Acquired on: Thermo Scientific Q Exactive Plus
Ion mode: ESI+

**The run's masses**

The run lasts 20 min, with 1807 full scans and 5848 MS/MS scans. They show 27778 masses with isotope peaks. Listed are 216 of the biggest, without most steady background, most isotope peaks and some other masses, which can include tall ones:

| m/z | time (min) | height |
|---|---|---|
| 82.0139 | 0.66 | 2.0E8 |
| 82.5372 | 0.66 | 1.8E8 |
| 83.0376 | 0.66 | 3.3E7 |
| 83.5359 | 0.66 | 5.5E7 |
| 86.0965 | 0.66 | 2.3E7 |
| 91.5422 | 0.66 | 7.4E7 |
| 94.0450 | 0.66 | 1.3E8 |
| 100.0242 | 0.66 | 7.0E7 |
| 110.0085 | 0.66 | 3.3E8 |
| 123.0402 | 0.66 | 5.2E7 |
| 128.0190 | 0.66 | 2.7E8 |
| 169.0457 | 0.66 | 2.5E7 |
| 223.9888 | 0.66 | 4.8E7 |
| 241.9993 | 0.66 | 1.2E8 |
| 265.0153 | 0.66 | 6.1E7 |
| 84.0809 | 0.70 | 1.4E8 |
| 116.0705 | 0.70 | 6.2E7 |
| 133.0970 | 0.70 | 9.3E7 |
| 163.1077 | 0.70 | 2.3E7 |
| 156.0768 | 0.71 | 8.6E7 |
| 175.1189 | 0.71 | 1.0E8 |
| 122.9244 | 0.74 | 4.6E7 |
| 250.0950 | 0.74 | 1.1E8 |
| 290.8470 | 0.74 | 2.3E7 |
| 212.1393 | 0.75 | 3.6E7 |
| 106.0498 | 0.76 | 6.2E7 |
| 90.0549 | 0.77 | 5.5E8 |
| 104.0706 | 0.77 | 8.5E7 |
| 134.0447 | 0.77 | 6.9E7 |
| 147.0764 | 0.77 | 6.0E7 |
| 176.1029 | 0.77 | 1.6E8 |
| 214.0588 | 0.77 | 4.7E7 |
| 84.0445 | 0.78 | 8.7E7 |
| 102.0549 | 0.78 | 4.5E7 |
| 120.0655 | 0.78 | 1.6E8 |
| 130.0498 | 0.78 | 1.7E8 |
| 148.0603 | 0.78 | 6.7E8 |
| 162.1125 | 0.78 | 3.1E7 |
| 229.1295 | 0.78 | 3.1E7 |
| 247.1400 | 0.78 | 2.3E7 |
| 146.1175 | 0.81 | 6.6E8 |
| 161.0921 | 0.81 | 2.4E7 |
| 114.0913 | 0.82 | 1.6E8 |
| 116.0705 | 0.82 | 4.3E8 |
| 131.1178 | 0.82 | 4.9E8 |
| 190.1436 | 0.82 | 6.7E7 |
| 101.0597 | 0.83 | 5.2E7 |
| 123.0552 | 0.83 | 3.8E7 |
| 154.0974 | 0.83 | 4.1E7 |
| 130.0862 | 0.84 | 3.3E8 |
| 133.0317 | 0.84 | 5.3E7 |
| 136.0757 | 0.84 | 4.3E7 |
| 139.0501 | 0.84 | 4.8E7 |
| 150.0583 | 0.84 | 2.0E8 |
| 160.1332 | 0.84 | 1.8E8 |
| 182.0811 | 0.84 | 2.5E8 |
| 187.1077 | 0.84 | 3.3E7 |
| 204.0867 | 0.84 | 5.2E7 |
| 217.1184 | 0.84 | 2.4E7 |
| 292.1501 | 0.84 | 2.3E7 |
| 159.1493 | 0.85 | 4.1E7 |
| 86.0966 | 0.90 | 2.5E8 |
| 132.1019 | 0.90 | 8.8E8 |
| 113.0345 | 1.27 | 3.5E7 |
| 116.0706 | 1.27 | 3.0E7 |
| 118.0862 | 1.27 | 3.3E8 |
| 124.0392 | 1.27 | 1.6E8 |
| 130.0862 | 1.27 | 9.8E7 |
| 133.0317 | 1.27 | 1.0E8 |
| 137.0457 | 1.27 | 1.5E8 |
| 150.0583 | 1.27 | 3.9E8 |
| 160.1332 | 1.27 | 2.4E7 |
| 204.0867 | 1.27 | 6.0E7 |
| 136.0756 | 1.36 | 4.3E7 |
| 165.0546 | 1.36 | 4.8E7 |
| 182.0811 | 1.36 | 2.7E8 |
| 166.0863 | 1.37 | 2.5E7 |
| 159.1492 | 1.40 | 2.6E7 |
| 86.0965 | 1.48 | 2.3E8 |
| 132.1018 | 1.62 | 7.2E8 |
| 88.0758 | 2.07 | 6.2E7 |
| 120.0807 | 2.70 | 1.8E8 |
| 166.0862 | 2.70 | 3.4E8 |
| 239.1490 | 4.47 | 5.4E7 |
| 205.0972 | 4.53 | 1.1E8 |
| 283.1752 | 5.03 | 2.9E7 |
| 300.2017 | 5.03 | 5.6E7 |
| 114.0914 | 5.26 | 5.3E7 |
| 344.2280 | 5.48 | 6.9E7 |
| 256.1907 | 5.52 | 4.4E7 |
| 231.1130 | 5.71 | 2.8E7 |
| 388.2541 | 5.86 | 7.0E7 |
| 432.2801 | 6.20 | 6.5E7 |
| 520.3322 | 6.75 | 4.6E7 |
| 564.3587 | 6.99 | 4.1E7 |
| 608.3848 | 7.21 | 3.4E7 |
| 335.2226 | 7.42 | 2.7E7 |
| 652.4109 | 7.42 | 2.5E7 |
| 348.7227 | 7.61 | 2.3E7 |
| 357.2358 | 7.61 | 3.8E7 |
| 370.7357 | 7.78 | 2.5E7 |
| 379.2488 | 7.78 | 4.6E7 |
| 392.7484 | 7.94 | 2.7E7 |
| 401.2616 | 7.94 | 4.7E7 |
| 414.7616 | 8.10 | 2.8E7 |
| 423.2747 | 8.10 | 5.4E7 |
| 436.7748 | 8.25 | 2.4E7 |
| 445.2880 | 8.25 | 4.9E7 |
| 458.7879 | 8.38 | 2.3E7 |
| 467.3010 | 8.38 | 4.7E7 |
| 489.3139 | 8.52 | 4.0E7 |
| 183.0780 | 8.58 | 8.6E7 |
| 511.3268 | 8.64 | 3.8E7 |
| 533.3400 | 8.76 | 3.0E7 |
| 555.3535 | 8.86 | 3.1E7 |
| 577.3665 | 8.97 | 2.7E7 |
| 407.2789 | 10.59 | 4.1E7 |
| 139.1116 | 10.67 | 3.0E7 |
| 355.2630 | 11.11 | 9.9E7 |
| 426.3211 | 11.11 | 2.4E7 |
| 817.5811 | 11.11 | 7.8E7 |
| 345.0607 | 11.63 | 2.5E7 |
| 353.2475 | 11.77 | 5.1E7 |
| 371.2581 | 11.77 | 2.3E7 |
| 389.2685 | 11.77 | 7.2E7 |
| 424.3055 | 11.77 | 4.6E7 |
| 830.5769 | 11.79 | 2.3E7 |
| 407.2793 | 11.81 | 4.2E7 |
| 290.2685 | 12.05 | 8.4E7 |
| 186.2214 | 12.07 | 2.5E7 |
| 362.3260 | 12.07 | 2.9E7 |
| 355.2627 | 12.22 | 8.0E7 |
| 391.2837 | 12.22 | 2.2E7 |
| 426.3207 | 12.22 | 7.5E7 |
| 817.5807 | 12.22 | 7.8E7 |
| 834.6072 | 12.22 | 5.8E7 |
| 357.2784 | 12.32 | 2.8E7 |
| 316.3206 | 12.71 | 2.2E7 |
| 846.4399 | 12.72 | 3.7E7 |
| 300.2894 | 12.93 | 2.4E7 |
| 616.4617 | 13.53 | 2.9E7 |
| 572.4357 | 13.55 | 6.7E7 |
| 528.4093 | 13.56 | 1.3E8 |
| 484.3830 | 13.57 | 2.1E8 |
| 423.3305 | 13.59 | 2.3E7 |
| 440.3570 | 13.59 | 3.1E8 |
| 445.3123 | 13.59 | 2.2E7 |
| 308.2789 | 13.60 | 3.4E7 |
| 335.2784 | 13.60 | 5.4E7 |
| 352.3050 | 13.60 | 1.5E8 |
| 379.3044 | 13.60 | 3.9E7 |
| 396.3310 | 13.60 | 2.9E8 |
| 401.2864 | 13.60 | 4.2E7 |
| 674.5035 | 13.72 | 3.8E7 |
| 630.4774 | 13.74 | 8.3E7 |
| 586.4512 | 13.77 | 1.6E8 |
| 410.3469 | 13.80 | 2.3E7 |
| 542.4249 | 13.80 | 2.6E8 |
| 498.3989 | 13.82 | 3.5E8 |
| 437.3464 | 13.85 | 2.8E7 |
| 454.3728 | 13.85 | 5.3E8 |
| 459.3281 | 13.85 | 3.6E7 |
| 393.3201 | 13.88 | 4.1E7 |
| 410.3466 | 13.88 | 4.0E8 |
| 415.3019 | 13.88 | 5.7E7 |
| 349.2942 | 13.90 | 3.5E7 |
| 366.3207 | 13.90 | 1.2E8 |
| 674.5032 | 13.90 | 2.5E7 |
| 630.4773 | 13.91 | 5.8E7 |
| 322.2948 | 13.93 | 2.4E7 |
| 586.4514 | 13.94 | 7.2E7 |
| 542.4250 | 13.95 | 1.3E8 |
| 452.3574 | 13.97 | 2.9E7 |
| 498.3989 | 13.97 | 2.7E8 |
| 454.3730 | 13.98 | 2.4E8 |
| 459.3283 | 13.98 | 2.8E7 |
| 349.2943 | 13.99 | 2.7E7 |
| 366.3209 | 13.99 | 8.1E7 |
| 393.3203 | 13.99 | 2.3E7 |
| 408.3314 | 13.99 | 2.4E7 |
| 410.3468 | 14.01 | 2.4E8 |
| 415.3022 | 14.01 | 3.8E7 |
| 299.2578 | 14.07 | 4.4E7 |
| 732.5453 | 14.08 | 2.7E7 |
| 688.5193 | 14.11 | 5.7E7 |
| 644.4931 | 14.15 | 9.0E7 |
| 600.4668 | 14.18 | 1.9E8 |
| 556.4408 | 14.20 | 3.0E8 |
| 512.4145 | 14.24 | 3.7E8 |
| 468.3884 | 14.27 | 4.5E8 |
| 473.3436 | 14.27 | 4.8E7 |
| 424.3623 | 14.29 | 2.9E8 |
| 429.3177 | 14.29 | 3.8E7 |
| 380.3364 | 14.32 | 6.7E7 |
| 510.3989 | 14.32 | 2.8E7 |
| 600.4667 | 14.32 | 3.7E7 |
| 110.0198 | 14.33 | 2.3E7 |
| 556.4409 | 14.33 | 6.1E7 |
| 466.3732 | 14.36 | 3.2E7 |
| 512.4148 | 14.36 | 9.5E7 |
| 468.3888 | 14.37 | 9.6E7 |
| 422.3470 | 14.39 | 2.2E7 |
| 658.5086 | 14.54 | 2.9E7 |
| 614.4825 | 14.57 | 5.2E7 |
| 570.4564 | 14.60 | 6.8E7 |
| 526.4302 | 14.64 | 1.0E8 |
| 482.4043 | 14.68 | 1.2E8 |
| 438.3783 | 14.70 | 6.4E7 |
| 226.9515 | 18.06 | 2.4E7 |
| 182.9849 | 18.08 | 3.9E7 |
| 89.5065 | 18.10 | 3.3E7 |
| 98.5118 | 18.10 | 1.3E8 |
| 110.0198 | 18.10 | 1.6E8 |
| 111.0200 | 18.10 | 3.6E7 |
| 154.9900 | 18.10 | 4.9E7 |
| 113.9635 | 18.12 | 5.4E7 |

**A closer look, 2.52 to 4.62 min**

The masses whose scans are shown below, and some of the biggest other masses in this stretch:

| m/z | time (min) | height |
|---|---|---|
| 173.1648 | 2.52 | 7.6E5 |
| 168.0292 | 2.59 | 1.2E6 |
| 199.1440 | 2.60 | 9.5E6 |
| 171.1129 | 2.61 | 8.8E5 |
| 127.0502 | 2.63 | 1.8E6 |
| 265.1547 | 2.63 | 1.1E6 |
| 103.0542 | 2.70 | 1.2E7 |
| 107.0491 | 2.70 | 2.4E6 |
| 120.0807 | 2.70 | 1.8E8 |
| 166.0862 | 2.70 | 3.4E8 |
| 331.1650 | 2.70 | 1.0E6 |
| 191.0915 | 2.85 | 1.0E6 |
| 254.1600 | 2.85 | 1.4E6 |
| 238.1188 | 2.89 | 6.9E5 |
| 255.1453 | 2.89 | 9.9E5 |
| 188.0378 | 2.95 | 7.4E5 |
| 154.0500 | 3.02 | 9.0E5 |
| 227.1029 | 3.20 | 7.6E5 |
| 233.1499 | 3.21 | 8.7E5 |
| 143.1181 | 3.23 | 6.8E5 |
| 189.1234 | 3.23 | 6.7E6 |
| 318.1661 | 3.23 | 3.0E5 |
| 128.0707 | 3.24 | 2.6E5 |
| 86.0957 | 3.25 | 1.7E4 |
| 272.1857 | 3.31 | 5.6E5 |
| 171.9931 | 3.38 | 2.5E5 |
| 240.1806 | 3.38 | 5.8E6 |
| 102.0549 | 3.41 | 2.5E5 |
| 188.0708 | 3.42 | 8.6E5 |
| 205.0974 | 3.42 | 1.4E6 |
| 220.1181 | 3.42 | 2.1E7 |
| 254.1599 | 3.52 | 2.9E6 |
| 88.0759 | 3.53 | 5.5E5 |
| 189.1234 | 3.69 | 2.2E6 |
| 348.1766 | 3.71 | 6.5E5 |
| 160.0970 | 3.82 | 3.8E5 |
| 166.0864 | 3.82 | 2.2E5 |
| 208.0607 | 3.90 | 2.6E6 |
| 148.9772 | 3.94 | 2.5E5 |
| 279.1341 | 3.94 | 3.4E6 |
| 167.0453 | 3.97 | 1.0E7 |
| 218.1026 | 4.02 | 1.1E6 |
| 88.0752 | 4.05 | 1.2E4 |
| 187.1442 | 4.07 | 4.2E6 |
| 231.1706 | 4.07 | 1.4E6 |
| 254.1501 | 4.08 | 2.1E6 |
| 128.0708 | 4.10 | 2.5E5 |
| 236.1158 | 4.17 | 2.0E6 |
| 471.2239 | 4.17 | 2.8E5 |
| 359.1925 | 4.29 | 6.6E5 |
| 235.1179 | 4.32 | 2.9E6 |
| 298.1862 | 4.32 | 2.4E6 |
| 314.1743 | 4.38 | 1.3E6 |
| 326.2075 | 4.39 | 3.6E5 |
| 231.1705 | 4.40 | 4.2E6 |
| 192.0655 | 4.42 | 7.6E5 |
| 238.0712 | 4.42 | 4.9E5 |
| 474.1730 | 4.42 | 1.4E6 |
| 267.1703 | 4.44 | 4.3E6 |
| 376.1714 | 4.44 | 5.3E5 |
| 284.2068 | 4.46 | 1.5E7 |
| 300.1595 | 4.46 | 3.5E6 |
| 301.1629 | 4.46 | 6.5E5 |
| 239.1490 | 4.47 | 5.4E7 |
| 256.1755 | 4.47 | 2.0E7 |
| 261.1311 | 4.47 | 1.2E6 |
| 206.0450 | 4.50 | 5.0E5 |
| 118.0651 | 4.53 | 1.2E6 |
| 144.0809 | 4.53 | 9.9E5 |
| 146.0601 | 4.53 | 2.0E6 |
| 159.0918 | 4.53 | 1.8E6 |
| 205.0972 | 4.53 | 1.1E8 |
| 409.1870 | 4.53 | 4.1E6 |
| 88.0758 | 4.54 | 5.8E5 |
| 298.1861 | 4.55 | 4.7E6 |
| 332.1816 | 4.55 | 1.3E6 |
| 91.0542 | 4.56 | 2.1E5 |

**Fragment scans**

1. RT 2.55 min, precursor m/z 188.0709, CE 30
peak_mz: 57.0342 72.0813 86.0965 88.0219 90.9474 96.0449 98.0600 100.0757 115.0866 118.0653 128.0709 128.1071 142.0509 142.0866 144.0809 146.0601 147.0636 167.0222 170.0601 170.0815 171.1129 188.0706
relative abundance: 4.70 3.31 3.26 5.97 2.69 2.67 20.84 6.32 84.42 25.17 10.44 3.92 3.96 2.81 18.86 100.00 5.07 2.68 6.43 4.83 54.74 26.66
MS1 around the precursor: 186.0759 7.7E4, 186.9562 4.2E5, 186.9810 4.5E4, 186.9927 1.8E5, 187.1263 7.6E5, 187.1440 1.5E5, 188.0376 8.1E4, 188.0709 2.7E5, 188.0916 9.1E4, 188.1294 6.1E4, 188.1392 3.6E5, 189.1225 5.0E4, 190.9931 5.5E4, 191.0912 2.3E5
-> Composition C11H10NO2+; not identified further. The spectrum may be mixed.

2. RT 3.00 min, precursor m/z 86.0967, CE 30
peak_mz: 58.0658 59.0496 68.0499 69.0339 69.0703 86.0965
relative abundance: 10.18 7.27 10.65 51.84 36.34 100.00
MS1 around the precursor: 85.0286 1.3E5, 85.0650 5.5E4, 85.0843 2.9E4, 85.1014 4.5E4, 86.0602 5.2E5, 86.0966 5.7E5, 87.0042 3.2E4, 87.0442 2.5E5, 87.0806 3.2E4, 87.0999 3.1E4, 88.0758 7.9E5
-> Composition C5H12N+; not identified further. This scan alone may not settle the call.

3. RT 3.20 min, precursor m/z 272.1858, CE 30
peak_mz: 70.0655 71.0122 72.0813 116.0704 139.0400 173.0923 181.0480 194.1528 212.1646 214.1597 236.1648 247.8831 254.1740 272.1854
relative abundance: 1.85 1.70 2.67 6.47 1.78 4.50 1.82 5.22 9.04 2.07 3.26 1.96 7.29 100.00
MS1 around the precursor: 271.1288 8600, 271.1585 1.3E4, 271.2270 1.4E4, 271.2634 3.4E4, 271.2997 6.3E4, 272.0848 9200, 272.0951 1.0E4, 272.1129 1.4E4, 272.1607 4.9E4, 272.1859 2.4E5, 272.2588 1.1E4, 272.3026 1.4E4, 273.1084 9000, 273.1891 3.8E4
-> Ion formula probably C14H26NO4+. Estimated probability 0.82.
Annotated peaks:
70.0655 C4H8N+
71.0122 C3H3O2+
72.0813 C4H10N+
116.0704 C5H10NO2+ loss of C9H16O2
139.0400 C7H7O3+
212.1646 C12H22NO2+ loss of C2H4O2
236.1648 C14H22NO2+ loss of 2 H2O
254.1740 C14H24NO3+ loss of H2O
272.1854 C14H26NO4+ (precursor)

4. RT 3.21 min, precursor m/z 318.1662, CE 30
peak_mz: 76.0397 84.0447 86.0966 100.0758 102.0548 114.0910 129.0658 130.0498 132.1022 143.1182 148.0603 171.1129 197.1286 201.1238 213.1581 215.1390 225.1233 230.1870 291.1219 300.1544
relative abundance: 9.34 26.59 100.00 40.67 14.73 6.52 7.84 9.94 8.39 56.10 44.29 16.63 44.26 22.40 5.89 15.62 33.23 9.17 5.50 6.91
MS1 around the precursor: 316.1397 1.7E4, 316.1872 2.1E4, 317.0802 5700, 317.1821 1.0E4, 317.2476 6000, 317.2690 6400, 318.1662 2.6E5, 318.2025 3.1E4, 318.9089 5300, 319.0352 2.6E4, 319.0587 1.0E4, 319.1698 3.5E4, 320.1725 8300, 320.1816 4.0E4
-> C13H24N3O6+; most likely C13H23N3O6 as [M+H]+. No structure assigned. This scan alone may not settle the call. Estimated probability 0.93.
Annotated peaks:
76.0397 C2H6NO2+
84.0447 C4H6NO+
86.0966 C5H12N+
100.0758 C5H10NO+
102.0548 C4H8NO2+
114.0910 C6H12NO+
129.0658 C5H9N2O2+ loss of C8H15NO4
130.0498 C5H8NO3+ loss of C8H16N2O3
132.1022 C6H14NO2+ loss of C7H10N2O4
143.1182 C7H15N2O+ loss of C6H9NO5
148.0603 C5H10NO4+ loss of C8H14N2O2
171.1129 C8H15N2O2+ loss of C5H9NO4
197.1286 C10H17N2O2+ loss of C3H7NO4
201.1238 C9H17N2O3+ loss of C4H7NO3
215.1390 C10H19N2O3+ loss of C3H5NO3
225.1233 C11H17N2O3+ loss of C2H7NO3
230.1870 C11H24N3O2+ loss of C2O4
300.1544 C13H22N3O5+ loss of H2O
Structure candidates for C13H23N3O6 [M+H]+, most likely first:
9% Leu-Gly-Glu, CC(C)CC(N)C(=O)NCC(=O)NC(CCC(=O)O)C(=O)O
4% Ile-Gly-Glu, CCC(C)C(N)C(=O)NCC(=O)NC(CCC(=O)O)C(=O)O
87% not listed

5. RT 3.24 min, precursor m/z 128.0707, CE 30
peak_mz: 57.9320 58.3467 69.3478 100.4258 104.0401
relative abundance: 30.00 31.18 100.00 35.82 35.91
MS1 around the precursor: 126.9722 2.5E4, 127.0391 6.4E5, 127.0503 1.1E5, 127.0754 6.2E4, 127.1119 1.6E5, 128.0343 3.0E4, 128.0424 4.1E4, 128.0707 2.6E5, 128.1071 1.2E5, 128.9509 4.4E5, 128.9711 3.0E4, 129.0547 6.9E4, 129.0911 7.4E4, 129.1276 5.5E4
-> Ion formula probably C6H10NO2+. This ion alone may not settle the call. Some main peaks are unassigned, so the spectrum may be mixed.

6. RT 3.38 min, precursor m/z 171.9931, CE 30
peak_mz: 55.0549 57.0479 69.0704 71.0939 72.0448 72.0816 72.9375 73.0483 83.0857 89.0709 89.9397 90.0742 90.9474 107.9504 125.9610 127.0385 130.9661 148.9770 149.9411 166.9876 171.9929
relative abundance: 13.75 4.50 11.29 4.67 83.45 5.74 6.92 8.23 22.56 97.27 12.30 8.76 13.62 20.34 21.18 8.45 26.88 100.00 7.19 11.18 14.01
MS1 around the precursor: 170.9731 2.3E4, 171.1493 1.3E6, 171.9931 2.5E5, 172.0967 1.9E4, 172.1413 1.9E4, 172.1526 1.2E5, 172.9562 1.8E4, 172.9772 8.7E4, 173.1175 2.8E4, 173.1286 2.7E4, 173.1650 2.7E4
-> Likely inorganic or metal-containing ion. Estimated probability 0.80.

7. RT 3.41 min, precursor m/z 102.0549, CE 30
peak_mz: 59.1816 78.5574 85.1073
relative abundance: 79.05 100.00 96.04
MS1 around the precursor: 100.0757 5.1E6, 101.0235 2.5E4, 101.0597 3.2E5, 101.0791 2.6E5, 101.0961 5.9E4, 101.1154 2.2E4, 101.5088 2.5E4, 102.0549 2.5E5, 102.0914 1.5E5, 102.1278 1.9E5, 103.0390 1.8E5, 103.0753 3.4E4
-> Ion formula probably C4H8NO2+. This ion alone may not settle the call. Some main peaks are unassigned, so the spectrum may be mixed. The spectrum may be mixed.

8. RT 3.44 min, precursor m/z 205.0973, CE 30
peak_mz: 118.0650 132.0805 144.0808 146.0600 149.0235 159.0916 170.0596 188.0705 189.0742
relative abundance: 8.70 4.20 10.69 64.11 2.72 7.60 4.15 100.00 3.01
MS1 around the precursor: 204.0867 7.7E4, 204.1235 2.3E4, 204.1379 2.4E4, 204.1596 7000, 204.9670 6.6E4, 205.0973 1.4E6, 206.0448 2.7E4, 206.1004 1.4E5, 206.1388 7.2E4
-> [M+H]+, C11H12N2O2, NC(Cc1c[nH]c2ccccc12)C(=O)O, Tryptophan [level 2] Ambiguous: O=C(O)CNCc1c[nH]c2ccccc12 fits too. Class: Organoheterocyclic compounds > Indoles and derivatives.
Annotated peaks:
118.0650 C8H8N+ loss of C3H5NO2
132.0805 C9H10N+ loss of C2H3NO2
144.0808 C10H10N+ loss of CH3NO2
146.0600 C9H8NO+ loss of C2H5NO
159.0916 C10H11N2+ loss of CH2O2
170.0596 C11H8NO+ loss of H2O + NH3
188.0705 C11H10NO2+ loss of NH3

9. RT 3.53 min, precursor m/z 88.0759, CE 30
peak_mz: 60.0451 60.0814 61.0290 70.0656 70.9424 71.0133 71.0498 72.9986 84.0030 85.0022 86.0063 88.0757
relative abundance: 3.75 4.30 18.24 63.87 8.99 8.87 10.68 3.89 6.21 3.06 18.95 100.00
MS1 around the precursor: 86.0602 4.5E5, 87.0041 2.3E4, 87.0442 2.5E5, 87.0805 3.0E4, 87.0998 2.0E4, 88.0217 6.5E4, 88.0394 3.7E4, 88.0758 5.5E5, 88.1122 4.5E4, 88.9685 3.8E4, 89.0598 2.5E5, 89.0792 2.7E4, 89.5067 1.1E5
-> C4H10NO+; most likely C4H9NO as [M+H]+. No structure assigned. Estimated probability 0.89.
Annotated peaks:
60.0451 C2H6NO+ loss of C2H4
60.0814 C3H10N+ loss of CO
70.0656 C4H8N+ loss of H2O
71.0498 C4H7O+ loss of NH3
88.0757 C4H10NO+ (precursor)

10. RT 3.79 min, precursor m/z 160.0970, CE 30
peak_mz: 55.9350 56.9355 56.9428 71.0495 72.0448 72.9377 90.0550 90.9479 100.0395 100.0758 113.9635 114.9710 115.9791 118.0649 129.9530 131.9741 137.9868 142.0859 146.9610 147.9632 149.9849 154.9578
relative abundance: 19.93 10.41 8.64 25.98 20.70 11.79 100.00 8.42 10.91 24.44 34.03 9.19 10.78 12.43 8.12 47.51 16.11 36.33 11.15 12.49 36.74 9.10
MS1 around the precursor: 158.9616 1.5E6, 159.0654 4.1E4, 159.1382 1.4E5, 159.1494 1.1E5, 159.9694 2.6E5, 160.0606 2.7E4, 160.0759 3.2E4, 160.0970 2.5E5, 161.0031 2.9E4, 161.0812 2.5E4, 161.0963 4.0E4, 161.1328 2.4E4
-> C7H14NO3+; most likely C7H13NO3 as [M+H]+. No structure assigned. Some main peaks are unassigned, so the spectrum may be mixed. The spectrum may be mixed.

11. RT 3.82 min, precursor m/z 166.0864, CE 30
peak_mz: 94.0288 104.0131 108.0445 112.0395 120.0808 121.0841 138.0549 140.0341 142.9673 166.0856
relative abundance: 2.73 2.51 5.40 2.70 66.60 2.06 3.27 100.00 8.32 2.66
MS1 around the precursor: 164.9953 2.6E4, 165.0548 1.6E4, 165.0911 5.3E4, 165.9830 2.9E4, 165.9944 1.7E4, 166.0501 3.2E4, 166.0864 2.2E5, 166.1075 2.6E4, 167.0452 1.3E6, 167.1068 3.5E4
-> Composition C9H12NO2+; not identified further. Some main peaks are unassigned, so the spectrum may be mixed.

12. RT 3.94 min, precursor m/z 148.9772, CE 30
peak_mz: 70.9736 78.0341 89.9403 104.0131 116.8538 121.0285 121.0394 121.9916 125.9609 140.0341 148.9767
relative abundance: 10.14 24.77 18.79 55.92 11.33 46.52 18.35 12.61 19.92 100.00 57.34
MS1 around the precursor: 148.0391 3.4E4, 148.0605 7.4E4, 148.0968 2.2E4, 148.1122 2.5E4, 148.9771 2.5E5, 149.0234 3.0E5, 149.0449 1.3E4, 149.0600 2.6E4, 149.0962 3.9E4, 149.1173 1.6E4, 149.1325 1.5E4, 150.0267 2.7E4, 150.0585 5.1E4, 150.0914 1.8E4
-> Likely inorganic or metal-containing ion. This scan alone may not settle the call. Estimated probability 0.78. The spectrum may be mixed.

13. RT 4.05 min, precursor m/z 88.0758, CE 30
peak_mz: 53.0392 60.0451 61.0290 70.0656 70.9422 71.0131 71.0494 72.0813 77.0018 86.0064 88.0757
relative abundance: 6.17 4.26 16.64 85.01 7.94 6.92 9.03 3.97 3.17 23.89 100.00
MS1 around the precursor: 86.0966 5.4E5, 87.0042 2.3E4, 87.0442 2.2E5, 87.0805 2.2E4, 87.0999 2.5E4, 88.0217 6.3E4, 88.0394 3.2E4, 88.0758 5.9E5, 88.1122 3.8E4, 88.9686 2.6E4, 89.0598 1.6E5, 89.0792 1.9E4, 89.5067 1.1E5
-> C4H10NO+; most likely C4H9NO as [M+H]+. No structure assigned. Estimated probability 0.90.
Annotated peaks:
53.0392 C4H5+ loss of H2O + NH3
60.0451 C2H6NO+ loss of C2H4
70.0656 C4H8N+ loss of H2O
71.0494 C4H7O+ loss of NH3
88.0757 C4H10NO+ (precursor)

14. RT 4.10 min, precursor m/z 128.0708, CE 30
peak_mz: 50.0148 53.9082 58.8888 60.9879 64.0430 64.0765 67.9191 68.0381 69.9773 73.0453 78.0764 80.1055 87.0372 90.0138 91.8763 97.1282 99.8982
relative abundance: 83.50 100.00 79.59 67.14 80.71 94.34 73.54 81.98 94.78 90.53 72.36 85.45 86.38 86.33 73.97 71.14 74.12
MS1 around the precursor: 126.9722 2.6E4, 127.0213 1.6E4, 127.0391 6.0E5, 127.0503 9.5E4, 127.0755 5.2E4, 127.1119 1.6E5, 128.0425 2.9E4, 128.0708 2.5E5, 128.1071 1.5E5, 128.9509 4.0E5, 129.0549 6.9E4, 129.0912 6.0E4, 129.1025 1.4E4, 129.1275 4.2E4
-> Ion formula probably C6H10NO2+. This ion alone may not settle the call. Some main peaks are unassigned, so the spectrum may be mixed.

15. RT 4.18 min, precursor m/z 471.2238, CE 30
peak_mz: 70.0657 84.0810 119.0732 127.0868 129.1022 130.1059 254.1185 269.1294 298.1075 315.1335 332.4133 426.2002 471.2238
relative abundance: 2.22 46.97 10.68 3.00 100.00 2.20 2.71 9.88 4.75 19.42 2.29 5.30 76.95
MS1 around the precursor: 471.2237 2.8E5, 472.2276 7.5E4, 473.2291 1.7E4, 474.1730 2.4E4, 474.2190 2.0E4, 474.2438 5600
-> C24H31N4O6+; most likely C24H30N4O6 as [M+H]+. No structure assigned. Estimated probability 0.84. Class: Carboxylic acids and derivatives.
Annotated peaks:
84.0810 C5H10N+
119.0732 C8H9N+•
129.1022 C6H13N2O+
269.1294 C16H17N2O2+
298.1075 C17H16NO4+ loss of C7H15N3O2
315.1335 C17H19N2O4+ loss of C7H12N2O2
471.2238 C24H31N4O6+ (precursor)

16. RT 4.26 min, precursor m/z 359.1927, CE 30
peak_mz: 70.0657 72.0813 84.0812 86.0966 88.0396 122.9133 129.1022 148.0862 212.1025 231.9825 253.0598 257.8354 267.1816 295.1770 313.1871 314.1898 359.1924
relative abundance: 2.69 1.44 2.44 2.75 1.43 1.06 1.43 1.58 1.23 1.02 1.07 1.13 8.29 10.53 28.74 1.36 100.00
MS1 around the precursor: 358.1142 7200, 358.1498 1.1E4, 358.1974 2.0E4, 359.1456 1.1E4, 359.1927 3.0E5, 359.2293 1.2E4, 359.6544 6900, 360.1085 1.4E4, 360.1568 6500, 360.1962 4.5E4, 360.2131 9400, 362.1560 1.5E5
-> Ion formula probably C15H27N4O6+. This ion alone may not settle the call. Estimated probability 0.88.
Annotated peaks:
70.0657 C4H8N+
72.0813 C4H10N+
84.0812 C5H10N+
86.0966 C5H12N+
88.0396 C3H6NO2+
129.1022 C6H13N2O+
148.0862 C8H10N3+
212.1025 C9H14N3O3+ loss of C6H13NO3
267.1816 C13H23N4O2+ loss of C2H4O4
295.1770 C14H23N4O3+ loss of CH2O2 + H2O
313.1871 C14H25N4O4+ loss of CH2O2
359.1924 C15H27N4O6+ (precursor)

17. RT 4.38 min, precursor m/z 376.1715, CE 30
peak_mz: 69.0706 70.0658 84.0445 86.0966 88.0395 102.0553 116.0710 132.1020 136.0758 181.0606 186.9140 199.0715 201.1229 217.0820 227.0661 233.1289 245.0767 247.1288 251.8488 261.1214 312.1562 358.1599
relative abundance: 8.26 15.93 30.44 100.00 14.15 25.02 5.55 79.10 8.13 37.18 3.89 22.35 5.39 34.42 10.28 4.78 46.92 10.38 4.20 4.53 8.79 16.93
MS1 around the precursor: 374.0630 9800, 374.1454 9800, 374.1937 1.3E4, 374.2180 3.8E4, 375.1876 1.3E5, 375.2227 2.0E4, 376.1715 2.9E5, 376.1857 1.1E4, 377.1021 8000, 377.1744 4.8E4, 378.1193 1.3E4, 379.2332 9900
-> Tentatively Glu-Asp-Ile, CCC(C)C(NC(=O)C(CC(=O)O)NC(=O)C(N)CCC(=O)O)C(=O)O or a related isomer (C15H25N3O8, [M+H]+). Estimated probability 0.51. Class: Polypeptides.
Annotated peaks:
69.0706 C5H9+
70.0658 C4H8N+
84.0445 C4H6NO+
86.0966 C5H12N+
88.0395 C3H6NO2+
102.0553 C4H8NO2+
116.0710 C5H10NO2+
132.1020 C6H14NO2+
136.0758 C8H10NO+
181.0606 C8H9N2O3+ loss of C7H17NO5
199.0715 C8H11N2O4+ loss of C7H15NO4
201.1229 C9H17N2O3+ loss of C6H9NO5
217.0820 C8H13N2O5+ loss of C7H13NO3
227.0661 C9H11N2O5+ loss of C6H15NO3
233.1289 C13H17N2O2+
245.0767 C9H13N2O6+ loss of C6H13NO2
247.1288 C10H19N2O5+ loss of C5H7NO3
312.1562 C14H22N3O5+ loss of CH2O2 + H2O
358.1599 C15H24N3O7+ loss of H2O
Structure candidates for C15H25N3O8 [M+H]+, most likely first:
14% Glu-Asp-Ile, CCC(C)C(NC(=O)C(CC(=O)O)NC(=O)C(N)CCC(=O)O)C(=O)O
8% Glu-Asp-Leu, CC(C)CC(NC(=O)C(CC(=O)O)NC(=O)C(N)CCC(=O)O)C(=O)O
78% not listed

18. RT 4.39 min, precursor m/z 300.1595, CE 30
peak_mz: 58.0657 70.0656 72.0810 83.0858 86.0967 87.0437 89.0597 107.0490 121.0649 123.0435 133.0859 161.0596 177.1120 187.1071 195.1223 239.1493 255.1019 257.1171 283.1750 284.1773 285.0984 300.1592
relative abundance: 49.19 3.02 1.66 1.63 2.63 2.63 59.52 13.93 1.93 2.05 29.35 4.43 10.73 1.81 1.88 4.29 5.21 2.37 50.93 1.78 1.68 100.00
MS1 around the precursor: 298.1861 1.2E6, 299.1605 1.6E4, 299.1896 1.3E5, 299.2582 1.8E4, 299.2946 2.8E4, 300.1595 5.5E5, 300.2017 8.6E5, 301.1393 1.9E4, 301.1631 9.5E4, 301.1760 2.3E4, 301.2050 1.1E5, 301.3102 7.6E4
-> [M+H]+ of C18H21NO3, probably Codeine, COc1ccc2c3c1OC1C(O)C=CC4C(C2)N(C)CCC341. Estimated probability 0.72. The spectrum may be mixed.
Annotated peaks:
58.0657 C3H8N+
70.0656 C4H8N+
86.0967 C5H12N+
87.0437 C4H7O2+
107.0490 C7H7O+ hydroxybenzyl
161.0596 C10H9O2+ loss of C8H13NO
255.1019 C16H15O3+ loss of C2H7N
300.1592 C18H22NO3+ (precursor)
Structure candidates for C18H21NO3 [M+H]+, most likely first:
72% Codeine, COc1ccc2c3c1OC1C(O)C=CC4C(C2)N(C)CCC341
5% Pseudocodeine, COc1ccc2c3c1OC1C=CC(O)C4C(C2)N(C)CCC314
23% not listed

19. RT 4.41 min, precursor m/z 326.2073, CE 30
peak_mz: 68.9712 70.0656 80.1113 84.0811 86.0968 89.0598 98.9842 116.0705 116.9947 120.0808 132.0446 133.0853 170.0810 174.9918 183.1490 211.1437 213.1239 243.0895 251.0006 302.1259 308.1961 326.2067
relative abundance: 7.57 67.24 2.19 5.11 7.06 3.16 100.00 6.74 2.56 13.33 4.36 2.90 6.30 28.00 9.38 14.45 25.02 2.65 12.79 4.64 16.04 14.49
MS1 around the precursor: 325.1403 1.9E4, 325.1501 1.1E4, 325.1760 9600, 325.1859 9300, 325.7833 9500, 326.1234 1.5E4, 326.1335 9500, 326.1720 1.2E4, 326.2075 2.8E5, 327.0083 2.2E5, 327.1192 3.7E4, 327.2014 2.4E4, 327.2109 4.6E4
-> C16H28N3O4+; most likely C16H27N3O4 as [M+H]+. No structure assigned.

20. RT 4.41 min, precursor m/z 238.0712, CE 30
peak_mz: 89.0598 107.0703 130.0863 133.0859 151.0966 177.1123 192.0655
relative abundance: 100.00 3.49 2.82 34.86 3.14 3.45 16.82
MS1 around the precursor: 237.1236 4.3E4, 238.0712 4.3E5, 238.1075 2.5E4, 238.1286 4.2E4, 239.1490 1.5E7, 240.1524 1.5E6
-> Composition C11H12NO5+; not identified further. This scan alone may not settle the call.

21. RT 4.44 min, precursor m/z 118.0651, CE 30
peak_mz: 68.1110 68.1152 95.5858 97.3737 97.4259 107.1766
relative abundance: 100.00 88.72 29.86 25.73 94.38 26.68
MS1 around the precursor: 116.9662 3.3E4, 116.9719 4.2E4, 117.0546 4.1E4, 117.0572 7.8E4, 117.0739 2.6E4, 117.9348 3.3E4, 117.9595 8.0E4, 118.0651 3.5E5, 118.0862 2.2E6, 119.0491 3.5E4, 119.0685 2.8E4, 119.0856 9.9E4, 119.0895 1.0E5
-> Composition C8H8N+; not identified further. May be an in-source fragment. Some main peaks are unassigned, so the spectrum may be mixed. The spectrum may be mixed.

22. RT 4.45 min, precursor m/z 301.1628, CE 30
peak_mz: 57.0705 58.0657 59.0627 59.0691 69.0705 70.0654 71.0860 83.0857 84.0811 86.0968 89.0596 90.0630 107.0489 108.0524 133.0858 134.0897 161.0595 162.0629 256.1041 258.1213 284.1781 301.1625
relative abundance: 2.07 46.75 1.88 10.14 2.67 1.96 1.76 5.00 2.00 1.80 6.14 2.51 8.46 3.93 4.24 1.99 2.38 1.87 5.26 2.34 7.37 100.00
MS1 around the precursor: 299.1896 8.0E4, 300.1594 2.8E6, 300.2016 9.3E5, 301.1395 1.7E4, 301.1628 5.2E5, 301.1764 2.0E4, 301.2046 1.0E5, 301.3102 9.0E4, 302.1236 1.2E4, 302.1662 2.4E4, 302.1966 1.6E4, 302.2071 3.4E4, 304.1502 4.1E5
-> [M+H]+ of C18H21NO3, probably Codeine, COc1ccc2c3c1OC1C(O)C=CC4C(C2)N(C)CCC341. What was isolated is the M+1 isotope of that ion. Estimated probability 0.71.

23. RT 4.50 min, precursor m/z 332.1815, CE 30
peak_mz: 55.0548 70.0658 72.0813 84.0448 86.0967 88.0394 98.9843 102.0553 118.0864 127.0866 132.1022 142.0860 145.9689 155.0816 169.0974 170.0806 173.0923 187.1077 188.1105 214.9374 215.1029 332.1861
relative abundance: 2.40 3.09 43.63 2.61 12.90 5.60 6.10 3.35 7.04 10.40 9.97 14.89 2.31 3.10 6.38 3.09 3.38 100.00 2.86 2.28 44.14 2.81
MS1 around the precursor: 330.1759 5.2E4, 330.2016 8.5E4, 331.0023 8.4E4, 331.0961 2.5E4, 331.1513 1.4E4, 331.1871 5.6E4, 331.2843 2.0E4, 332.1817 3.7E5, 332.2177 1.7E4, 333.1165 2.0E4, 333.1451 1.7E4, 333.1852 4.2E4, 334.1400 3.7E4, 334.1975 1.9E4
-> Tentatively Asp-Val-Val, CC(C)C(NC(=O)C(NC(=O)C(N)CC(=O)O)C(C)C)C(=O)O or a related isomer (C14H25N3O6, [M+H]+). Estimated probability 0.63. Class: Polypeptides.
Annotated peaks:
72.0813 C4H10N+
86.0967 C5H12N+
88.0394 C3H6NO2+
118.0864 C5H12NO2+
127.0866 C6H11N2O+
132.1022 C6H14NO2+
142.0860 C7H12NO2+ loss of C7H14N2O4
169.0974 C8H13N2O2+ loss of C6H13NO4
187.1077 C8H15N2O3+ loss of C6H11NO3
215.1029 C9H15N2O4+ loss of C5H11NO2

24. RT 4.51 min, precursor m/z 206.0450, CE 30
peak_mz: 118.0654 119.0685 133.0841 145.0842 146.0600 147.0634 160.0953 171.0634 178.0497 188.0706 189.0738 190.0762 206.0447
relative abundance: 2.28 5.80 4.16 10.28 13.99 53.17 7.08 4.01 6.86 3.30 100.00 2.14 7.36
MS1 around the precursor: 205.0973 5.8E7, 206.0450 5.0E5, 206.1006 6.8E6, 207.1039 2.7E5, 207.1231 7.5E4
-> Ion formula probably C10H8NO4+. This spectrum alone may not be enough to confirm it. Some main peaks are unassigned, so the spectrum may be mixed. The spectrum may be mixed.

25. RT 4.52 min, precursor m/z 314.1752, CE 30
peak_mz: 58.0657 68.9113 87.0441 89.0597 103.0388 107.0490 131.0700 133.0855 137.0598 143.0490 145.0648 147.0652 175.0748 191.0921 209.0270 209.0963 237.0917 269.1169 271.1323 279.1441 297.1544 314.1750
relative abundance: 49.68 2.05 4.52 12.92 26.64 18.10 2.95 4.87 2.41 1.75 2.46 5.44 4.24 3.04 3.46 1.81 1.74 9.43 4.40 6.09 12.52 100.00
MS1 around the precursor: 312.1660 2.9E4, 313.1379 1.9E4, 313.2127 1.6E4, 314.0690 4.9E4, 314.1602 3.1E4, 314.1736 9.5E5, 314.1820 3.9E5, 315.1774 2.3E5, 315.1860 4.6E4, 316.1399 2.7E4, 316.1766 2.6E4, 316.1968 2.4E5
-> Tentatively Lotusine, COc1cc2c(cc1O)CC[N+](C)(C)C2Cc1ccc(O)cc1 or a related isomer (C19H24NO3, [M]+). Estimated probability 0.68. Class: Isoquinolines and derivatives.
Annotated peaks:
58.0657 C3H8N+
87.0441 C4H7O2+
103.0388 C4H7O3+
107.0490 C7H7O+
131.0700 C6H11O3+ loss of C13H13N
137.0598 C8H9O2+ loss of C11H15NO
145.0648 C10H9O+ loss of C9H15NO2
175.0748 C11H11O2+ loss of C8H13NO
269.1169 C17H17O3+ loss of C2H7N
271.1323 C17H19O3+ loss of C2H5N
314.1750 C19H24NO3+ (precursor)
Structure candidates for C19H24NO3 [M]+, most likely first:
7% Lotusine, COc1cc2c(cc1O)CC[N+](C)(C)C2Cc1ccc(O)cc1
7% Oblongine, COc1ccc2c(c1O)C(Cc1ccc(O)cc1)[N+](C)(C)CC2
86% not listed

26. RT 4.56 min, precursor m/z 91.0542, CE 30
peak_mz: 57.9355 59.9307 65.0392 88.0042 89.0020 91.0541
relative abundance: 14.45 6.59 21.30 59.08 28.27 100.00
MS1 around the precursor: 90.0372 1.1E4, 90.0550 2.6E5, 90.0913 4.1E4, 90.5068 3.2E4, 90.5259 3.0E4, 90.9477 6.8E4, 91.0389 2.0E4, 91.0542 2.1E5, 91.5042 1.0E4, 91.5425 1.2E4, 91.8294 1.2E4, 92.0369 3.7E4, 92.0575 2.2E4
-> Ion formula probably C7H7+. This scan alone may not settle the call.

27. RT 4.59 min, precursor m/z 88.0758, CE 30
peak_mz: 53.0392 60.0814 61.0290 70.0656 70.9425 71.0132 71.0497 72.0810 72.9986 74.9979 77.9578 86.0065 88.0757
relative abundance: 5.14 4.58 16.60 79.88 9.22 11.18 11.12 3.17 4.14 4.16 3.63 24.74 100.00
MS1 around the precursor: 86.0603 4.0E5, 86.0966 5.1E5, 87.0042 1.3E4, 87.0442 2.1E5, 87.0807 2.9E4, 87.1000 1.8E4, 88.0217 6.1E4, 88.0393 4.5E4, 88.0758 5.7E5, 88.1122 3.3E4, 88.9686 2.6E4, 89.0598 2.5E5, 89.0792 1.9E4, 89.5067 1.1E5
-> C4H10NO+; most likely C4H9NO as [M+H]+. No structure assigned. This scan alone may not settle the call. Estimated probability 0.84.
Annotated peaks:
53.0392 C4H5+ loss of H2O + NH3
60.0814 C3H10N+ loss of CO
70.0656 C4H8N+ loss of H2O
71.0497 C4H7O+ loss of NH3
88.0757 C4H10NO+ (precursor)

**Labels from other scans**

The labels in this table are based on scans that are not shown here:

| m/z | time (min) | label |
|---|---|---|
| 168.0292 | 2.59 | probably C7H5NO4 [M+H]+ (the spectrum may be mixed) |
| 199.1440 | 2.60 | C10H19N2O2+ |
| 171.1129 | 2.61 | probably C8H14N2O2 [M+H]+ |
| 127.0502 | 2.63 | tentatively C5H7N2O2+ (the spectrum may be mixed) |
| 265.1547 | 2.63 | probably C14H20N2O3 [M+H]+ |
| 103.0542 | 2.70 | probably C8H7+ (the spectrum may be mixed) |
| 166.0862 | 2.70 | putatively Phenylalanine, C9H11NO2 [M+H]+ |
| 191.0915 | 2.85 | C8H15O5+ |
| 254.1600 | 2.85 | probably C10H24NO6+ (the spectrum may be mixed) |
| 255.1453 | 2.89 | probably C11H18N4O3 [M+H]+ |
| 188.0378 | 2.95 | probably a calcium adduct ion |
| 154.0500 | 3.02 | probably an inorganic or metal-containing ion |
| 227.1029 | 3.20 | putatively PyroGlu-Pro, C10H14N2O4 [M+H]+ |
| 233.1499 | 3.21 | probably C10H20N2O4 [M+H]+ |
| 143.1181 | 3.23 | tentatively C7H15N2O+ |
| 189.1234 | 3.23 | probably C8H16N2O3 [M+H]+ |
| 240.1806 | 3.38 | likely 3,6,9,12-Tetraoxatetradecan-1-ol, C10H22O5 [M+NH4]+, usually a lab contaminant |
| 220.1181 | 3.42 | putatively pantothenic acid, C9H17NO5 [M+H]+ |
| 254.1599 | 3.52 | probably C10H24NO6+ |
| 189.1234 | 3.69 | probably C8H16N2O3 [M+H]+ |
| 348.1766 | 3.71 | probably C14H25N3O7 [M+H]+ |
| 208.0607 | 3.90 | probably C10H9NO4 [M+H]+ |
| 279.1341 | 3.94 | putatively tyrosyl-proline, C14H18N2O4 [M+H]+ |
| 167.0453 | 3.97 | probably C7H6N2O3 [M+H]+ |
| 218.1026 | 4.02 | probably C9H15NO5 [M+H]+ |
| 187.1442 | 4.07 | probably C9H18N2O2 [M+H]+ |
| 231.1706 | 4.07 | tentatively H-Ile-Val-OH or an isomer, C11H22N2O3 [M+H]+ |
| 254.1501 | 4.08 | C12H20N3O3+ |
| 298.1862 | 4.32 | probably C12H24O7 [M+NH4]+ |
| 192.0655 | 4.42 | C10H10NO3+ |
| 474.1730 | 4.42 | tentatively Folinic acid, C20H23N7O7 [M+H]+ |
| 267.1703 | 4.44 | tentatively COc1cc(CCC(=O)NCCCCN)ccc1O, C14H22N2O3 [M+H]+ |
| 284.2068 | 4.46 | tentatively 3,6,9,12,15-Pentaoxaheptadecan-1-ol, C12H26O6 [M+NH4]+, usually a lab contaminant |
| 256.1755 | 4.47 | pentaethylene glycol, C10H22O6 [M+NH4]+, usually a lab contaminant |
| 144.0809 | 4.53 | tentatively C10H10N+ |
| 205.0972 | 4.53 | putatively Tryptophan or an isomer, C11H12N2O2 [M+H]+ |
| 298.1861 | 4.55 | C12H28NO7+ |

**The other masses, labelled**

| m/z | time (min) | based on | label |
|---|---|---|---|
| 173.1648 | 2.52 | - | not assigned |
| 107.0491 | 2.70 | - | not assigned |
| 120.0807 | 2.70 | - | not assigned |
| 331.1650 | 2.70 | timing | probably [2M+H]+ of the molecule that gives 166.0862 (putatively Phenylalanine) |
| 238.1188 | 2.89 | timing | probably [M+H-NH3]+ of the molecule that gives 255.1453 (C11H18N4O3) |
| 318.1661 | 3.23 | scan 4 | probably C13H23N3O6 [M+H]+ |
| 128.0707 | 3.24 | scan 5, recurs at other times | tentatively C6H10NO2+ (the spectrum may be mixed) (perhaps background, or a peak's tail) |
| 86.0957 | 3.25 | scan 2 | probably C5H12N+ |
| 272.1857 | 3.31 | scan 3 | tentatively C14H26NO4+ |
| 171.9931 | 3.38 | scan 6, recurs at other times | probably an inorganic or metal-containing ion (perhaps background, or a peak's tail) |
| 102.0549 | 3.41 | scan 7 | tentatively C4H8NO2+ (the spectrum may be mixed) |
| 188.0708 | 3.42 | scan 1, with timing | probably [M+H-NH3]+ of the molecule that gives 205.0974 (putatively Tryptophan or an isomer) |
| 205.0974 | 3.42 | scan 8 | putatively Tryptophan or an isomer, C11H12N2O2 [M+H]+ |
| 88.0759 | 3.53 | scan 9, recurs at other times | probably C4H9NO [M+H]+ (perhaps background, or a peak's tail) |
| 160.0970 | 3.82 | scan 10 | probably C7H13NO3 [M+H]+ (the spectrum may be mixed) |
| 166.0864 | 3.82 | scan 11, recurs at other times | probably C9H12NO2+ (the spectrum may be mixed) (perhaps background, or a peak's tail) |
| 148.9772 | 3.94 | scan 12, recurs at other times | probably an inorganic or metal-containing ion (perhaps background, or a peak's tail) |
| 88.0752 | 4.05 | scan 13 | probably C4H9NO [M+H]+ |
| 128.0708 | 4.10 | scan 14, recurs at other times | tentatively C6H10NO2+ (the spectrum may be mixed) (perhaps background, or a peak's tail) |
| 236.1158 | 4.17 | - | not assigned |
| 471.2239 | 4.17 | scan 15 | probably C24H30N4O6 [M+H]+ |
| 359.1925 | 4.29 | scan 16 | tentatively C15H27N4O6+ |
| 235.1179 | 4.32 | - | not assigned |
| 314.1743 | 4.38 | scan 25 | tentatively Lotusine or an isomer, C19H24NO3 [M]+ |
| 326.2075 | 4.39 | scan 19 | probably C16H27N3O4 [M+H]+ |
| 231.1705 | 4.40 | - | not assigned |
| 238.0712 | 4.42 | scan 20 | probably C11H12NO5+ |
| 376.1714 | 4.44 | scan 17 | tentatively Glu-Asp-Ile or an isomer, C15H25N3O8 [M+H]+ |
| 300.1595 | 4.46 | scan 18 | likely Codeine, C18H21NO3 [M+H]+ (the spectrum may be mixed) |
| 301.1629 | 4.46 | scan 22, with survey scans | probably an isotope peak of 300.1595 |
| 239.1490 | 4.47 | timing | probably [M+H]+ of the molecule that gives 256.1755 (pentaethylene glycol), usually a lab contaminant |
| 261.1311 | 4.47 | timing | probably [M+Na]+ of the molecule that gives 256.1755 (pentaethylene glycol), usually a lab contaminant |
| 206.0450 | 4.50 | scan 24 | tentatively C10H8NO4+ (the spectrum may be mixed) |
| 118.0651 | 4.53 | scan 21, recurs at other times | probably C8H8N+ (the spectrum may be mixed) (perhaps background, or a peak's tail) |
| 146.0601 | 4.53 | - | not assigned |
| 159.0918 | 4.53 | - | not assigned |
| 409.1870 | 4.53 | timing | probably [2M+H]+ of the molecule that gives 205.0972 (putatively Tryptophan or an isomer) |
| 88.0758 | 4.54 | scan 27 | probably C4H9NO [M+H]+ |
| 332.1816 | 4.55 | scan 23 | tentatively Asp-Val-Val or an isomer, C14H25N3O6 [M+H]+ |
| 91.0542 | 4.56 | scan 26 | tentatively C7H7+ |

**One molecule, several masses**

- At 2.70 min, 2 masses probably come from one molecule, putatively Phenylalanine (C9H11NO2): 166.0862 [M+H]+ and 331.1650 [2M+H]+.
- At 2.89 min, 2 masses probably come from one molecule, C11H18N4O3: 255.1453 [M+H]+ and 238.1188 [M+H-NH3]+.
- At 3.42 min, 2 masses probably come from one molecule, putatively Tryptophan or an isomer (C11H12N2O2): 205.0974 [M+H]+ and 188.0708 [M+H-NH3]+.
- At 4.47 min, 3 masses probably come from one molecule, pentaethylene glycol (C10H22O6), usually a lab contaminant: 256.1755 [M+NH4]+, 239.1490 [M+H]+ and 261.1311 [M+Na]+.
- At 4.53 min, 2 masses probably come from one molecule, putatively Tryptophan or an isomer (C11H12N2O2): 205.0972 [M+H]+ and 409.1870 [2M+H]+.